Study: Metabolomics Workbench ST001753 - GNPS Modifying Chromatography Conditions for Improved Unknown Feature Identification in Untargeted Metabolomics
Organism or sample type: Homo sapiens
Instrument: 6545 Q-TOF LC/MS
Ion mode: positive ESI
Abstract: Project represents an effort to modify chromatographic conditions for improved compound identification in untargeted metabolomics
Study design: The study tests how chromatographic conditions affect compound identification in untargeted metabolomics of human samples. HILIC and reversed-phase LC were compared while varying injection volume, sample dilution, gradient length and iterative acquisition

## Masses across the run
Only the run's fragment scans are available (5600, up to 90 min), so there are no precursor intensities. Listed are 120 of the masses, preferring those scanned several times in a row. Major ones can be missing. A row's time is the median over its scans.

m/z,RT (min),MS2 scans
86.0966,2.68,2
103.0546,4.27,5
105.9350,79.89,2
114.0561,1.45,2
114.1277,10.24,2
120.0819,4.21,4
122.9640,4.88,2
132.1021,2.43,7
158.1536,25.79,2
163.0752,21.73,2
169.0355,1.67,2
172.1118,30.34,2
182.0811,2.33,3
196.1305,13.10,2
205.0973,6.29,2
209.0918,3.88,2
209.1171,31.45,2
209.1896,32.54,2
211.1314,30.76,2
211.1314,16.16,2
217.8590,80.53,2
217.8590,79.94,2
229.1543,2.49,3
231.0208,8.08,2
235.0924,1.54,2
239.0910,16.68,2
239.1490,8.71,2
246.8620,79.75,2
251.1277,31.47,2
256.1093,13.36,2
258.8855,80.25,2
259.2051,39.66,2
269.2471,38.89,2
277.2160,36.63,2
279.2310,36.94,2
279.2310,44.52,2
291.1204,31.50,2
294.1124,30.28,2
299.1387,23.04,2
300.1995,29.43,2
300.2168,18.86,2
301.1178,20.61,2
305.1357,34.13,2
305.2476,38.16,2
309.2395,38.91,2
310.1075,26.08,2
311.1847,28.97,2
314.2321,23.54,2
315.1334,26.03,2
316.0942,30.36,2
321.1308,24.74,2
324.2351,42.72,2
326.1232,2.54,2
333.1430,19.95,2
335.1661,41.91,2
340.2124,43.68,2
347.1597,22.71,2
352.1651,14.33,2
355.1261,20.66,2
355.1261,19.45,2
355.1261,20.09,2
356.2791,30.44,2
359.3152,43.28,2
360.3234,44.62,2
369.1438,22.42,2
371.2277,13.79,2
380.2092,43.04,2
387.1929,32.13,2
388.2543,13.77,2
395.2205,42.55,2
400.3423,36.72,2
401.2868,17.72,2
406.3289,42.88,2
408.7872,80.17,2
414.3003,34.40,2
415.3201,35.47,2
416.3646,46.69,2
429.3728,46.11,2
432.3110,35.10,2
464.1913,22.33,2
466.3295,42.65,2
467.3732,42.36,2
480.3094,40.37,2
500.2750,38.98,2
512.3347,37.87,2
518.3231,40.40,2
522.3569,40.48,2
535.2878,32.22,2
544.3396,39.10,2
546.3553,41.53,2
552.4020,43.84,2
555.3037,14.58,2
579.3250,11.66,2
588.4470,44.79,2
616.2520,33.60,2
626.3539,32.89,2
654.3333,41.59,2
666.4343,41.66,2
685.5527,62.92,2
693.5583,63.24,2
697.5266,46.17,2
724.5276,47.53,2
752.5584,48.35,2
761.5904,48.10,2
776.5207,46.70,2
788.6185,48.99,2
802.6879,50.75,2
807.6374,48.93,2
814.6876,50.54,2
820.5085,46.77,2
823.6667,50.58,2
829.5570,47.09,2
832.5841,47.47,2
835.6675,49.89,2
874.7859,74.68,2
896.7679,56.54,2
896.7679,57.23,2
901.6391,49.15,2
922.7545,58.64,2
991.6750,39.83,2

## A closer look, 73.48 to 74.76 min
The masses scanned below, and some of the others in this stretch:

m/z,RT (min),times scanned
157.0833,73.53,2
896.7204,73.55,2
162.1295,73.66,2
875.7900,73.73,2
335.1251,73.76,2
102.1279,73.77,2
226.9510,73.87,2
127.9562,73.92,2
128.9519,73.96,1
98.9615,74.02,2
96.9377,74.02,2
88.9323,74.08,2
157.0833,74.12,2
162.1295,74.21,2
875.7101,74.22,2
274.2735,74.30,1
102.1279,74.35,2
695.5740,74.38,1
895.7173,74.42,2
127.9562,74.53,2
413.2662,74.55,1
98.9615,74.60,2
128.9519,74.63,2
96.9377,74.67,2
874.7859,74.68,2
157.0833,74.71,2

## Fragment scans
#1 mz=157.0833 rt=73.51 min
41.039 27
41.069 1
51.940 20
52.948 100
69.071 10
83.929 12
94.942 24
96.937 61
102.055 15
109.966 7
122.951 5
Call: Likely inorganic or metal-containing ion. (p = 0.80)

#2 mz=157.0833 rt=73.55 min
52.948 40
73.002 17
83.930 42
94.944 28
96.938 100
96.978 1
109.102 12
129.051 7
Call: Likely inorganic or metal-containing ion. (p = 0.80)

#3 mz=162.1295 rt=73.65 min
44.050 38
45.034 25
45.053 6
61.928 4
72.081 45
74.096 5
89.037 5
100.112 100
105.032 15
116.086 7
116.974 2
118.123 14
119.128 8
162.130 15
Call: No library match. No formula scored well. Small ions: 100.112 C6H14N+, 74.096 C4H12N+, 44.050 C2H6N+.

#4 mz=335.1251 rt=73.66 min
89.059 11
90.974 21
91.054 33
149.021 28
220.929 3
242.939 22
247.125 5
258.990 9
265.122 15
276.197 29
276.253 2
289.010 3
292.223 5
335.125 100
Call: Tentatively Benzyl butyl phthalate, CCCCOC(=O)c1ccccc1C(=O)OCc1ccccc1 or a related isomer (C19H20O4, [M+Na]+).

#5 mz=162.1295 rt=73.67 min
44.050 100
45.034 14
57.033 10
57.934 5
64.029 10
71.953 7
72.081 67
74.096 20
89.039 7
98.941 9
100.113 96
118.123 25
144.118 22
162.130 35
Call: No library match. No formula scored well. Losses from the precursor: H2O to 144.118. Small ions: 89.039 C7H5+, 74.096 C4H12N+, 72.081 C4H10N+, 44.050 C2H6N+.

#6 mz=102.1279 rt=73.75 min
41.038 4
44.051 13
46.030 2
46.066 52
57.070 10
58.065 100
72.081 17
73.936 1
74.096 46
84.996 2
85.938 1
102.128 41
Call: Tentatively Triethylamine, CCN(CC)CC or a related isomer (C6H15N, [M+H]+). (p = 0.50). Class: Organonitrogen compounds.
Chance of each structure for C6H15N [M+H]+:
- 0.48 Triethylamine, CCN(CC)CC
- 0.52 other
Peaks:
- 44.051 C2H6N+
- 46.066 C2H8N+
- 57.070 C4H9+
- 58.065 C3H8N+
- 72.081 C4H10N+
- 74.096 C4H12N+
- 102.128 C6H16N+ (precursor)

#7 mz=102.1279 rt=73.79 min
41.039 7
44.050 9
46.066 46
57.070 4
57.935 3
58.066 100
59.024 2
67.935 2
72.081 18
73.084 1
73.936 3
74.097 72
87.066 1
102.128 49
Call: Tentatively Triethylamine, CCN(CC)CC or a related isomer (C6H15N, [M+H]+). (p = 0.50). Class: Organonitrogen compounds.
Chance of each structure for C6H15N [M+H]+:
- 0.48 Triethylamine, CCN(CC)CC
- 0.52 other
Peaks:
- 41.039 C3H5+
- 44.050 C2H6N+
- 46.066 C2H8N+
- 57.070 C4H9+
- 58.066 C3H8N+
- 72.081 C4H10N+
- 74.097 C4H12N+
- 102.128 C6H16N+ (precursor)

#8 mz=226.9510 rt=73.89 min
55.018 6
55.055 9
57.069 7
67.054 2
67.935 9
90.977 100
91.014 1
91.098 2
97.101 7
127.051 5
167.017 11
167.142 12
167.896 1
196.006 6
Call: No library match. No formula scored well.

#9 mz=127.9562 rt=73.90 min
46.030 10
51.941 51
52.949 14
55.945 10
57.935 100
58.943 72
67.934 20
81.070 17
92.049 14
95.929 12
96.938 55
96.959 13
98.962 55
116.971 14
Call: Likely inorganic or metal-containing ion. (p = 0.80)

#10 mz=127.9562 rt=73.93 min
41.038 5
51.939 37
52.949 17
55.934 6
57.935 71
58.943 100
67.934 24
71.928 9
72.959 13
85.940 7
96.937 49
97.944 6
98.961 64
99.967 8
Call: Likely inorganic or metal-containing ion. (p = 0.80)

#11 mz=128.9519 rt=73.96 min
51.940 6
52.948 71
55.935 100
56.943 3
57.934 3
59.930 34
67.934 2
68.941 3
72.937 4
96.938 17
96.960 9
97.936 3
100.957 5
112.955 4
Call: Likely inorganic or metal-containing ion. (p = 0.80)

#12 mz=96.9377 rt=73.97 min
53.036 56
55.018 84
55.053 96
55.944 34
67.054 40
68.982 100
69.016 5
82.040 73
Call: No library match. No formula scored well.

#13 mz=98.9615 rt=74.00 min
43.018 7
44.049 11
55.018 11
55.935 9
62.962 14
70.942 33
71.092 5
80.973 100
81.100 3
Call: Likely inorganic or metal-containing ion. (p = 0.80)

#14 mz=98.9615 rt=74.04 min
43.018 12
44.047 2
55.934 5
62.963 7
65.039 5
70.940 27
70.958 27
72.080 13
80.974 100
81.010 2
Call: Likely inorganic or metal-containing ion. (p = 0.80)

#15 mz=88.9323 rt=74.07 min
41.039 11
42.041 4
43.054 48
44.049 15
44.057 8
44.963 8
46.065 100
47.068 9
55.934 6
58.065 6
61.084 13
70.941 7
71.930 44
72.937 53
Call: Probably not a sample metabolite as such: iron adduct ion, FeHO2+. (p = 0.97)

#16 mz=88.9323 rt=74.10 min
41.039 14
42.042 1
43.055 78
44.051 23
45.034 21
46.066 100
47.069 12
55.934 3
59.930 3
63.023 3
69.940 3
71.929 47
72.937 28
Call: Probably not a sample metabolite as such: iron adduct ion, FeHO2+. (p = 0.97)

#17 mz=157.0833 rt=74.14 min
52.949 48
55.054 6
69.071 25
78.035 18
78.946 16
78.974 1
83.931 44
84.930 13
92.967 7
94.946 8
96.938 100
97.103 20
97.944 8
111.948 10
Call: Likely inorganic or metal-containing ion. (p = 0.80)

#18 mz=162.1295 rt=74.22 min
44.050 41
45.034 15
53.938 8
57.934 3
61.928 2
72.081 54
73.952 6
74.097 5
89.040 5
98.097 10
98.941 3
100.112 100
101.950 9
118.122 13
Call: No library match. No formula scored well. Small ions: 100.112 C6H14N+, 74.097 C4H12N+, 72.081 C4H10N+, 44.050 C2H6N+.

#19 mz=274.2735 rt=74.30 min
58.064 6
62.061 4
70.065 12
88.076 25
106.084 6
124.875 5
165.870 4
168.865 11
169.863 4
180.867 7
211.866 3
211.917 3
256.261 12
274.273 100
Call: Likely formula C16H35NO2 ([M+H]+, ion C16H36NO2+).

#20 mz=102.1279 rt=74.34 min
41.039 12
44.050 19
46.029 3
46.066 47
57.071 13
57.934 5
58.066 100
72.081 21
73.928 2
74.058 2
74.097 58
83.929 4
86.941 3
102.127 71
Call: Tentatively Triethylamine, CCN(CC)CC or a related isomer (C6H15N, [M+H]+). (p = 0.50). Class: Organonitrogen compounds.
Chance of each structure for C6H15N [M+H]+:
- 0.48 Triethylamine, CCN(CC)CC
- 0.52 other
Peaks:
- 41.039 C3H5+
- 44.050 C2H6N+
- 46.066 C2H8N+
- 57.071 C4H9+
- 58.066 C3H8N+
- 72.081 C4H10N+
- 74.097 C4H12N+
- 102.127 C6H16N+ (precursor)

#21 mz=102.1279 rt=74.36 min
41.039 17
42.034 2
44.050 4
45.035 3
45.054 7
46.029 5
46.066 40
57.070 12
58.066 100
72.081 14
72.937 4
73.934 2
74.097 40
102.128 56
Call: Tentatively Triethylamine, CCN(CC)CC or a related isomer (C6H15N, [M+H]+). (p = 0.50). Class: Organonitrogen compounds.
Chance of each structure for C6H15N [M+H]+:
- 0.47 Triethylamine, CCN(CC)CC
- 0.53 other
Peaks:
- 41.039 C3H5+
- 44.050 C2H6N+
- 46.066 C2H8N+
- 57.070 C4H9+
- 58.066 C3H8N+
- 72.081 C4H10N+
- 74.097 C4H12N+
- 102.128 C6H16N+ (precursor)

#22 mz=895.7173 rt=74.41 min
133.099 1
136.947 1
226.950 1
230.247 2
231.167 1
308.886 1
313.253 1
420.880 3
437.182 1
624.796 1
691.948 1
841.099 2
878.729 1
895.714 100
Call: Ion formula probably C55H100KO6+. This ion alone may not settle the call.

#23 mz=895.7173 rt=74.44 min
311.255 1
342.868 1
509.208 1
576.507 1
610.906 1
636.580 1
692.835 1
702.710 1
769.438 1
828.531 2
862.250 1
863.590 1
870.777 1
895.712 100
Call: The ion is C55H100KO6+. This ion alone may not settle the call.

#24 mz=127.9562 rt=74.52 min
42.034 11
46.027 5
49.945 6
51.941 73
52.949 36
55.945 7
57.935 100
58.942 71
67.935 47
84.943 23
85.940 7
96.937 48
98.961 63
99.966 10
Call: Likely inorganic or metal-containing ion. (p = 0.80)

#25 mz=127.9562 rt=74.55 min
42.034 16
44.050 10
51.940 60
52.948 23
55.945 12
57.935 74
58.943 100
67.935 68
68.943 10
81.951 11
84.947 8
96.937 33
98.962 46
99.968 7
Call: Likely inorganic or metal-containing ion. (p = 0.80)

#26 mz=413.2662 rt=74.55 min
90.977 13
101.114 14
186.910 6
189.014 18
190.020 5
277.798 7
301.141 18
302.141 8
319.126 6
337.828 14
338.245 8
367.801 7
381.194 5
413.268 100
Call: Tentatively Diisooctyl phthalate, CC(C)CCCCCOC(=O)c1ccccc1C(=O)OCCCCCC(C)C or a related isomer (C24H38O4, [M+Na]+).

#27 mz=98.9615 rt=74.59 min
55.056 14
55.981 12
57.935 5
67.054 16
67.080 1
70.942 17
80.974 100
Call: Likely inorganic or metal-containing ion. This scan alone may not settle the call. (p = 0.77)

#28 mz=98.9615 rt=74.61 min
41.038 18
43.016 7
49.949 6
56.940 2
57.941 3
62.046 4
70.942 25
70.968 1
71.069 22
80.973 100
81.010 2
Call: Likely inorganic or metal-containing ion. (p = 0.80)

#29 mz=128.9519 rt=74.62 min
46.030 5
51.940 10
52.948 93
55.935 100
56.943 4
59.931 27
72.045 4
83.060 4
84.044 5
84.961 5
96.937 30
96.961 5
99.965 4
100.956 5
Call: Likely inorganic or metal-containing ion. (p = 0.80)

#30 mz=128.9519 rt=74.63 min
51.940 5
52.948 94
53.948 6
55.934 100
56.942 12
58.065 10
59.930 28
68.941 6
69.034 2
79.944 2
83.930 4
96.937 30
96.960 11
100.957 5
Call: Likely inorganic or metal-containing ion. (p = 0.80)

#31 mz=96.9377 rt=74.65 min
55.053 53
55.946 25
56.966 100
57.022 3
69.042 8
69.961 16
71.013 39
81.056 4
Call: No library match. No formula scored well.

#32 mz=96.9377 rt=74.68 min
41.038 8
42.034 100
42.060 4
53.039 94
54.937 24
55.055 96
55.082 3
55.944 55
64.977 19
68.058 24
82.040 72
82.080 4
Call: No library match. No formula scored well.

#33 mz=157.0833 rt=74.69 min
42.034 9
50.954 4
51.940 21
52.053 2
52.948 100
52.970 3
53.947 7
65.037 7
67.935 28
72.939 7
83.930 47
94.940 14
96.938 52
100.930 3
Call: Likely inorganic or metal-containing ion. (p = 0.80)

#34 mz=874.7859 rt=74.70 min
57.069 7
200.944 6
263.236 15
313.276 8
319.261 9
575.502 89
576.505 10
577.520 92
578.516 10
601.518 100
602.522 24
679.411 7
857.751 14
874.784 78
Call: Lipid: TG 52:3 (C55H100O6, [M+NH4]+). Sum composition; the individual chains are not resolved.
Peaks:
- 57.069 C4H9+
- 263.236 C18H31O+
- 319.261 C21H35O2+
- 575.502 C37H67O4+
- 577.520 C37H69O4+
- 578.516 C36H68NO4+
- 601.518 C39H69O4+
- 857.751 C55H101O6+
- 874.784 C55H104NO6+ (precursor)

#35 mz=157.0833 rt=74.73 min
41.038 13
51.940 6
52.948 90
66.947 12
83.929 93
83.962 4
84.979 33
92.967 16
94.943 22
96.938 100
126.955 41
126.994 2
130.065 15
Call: Likely inorganic or metal-containing ion. (p = 0.80)

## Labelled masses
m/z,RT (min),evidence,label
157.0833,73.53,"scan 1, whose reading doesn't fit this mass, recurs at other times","not assigned (perhaps background, or a peak's tail)"
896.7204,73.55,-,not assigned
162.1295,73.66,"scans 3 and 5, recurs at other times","not assigned (perhaps background, or a peak's tail)"
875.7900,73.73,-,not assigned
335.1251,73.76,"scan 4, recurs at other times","tentatively Benzyl butyl phthalate or an isomer, C19H20O4 [M+Na]+, usually a lab contaminant (perhaps background, or a peak's tail)"
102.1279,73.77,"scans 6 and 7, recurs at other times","tentatively Triethylamine or an isomer, C6H15N [M+H]+, usually a lab contaminant (perhaps background, or a peak's tail)"
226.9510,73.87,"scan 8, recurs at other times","not assigned (perhaps background, or a peak's tail)"
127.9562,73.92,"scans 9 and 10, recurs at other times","probably an inorganic or metal-containing ion (perhaps background, or a peak's tail)"
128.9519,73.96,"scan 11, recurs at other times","probably an inorganic or metal-containing ion (perhaps background, or a peak's tail)"
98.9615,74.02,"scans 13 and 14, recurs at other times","probably an inorganic or metal-containing ion (perhaps background, or a peak's tail)"
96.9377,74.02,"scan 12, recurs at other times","not assigned (perhaps background, or a peak's tail)"
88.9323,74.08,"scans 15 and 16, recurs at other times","probably an iron adduct ion (perhaps background, or a peak's tail)"
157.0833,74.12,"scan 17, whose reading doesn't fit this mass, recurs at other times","not assigned (perhaps background, or a peak's tail)"
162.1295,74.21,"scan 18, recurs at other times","not assigned (perhaps background, or a peak's tail)"
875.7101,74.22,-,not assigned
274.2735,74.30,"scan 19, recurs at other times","probably C16H35NO2 [M+H]+ (perhaps background, or a peak's tail)"
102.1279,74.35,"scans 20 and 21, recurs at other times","tentatively Triethylamine or an isomer, C6H15N [M+H]+, usually a lab contaminant (perhaps background, or a peak's tail)"
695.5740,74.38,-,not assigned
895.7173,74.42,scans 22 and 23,tentatively C55H100KO6+
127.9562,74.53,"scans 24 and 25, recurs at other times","probably an inorganic or metal-containing ion (perhaps background, or a peak's tail)"
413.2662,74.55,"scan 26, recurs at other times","tentatively Diisooctyl phthalate or an isomer, C24H38O4 [M+Na]+, usually a lab contaminant (perhaps background, or a peak's tail)"
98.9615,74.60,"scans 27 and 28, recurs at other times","probably an inorganic or metal-containing ion (perhaps background, or a peak's tail)"
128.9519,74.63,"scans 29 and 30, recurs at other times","probably an inorganic or metal-containing ion (perhaps background, or a peak's tail)"
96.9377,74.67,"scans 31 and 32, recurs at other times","not assigned (perhaps background, or a peak's tail)"
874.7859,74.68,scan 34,"TG 52:3, C55H100O6 [M+NH4]+"
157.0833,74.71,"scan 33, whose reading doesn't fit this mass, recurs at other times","not assigned (perhaps background, or a peak's tail)"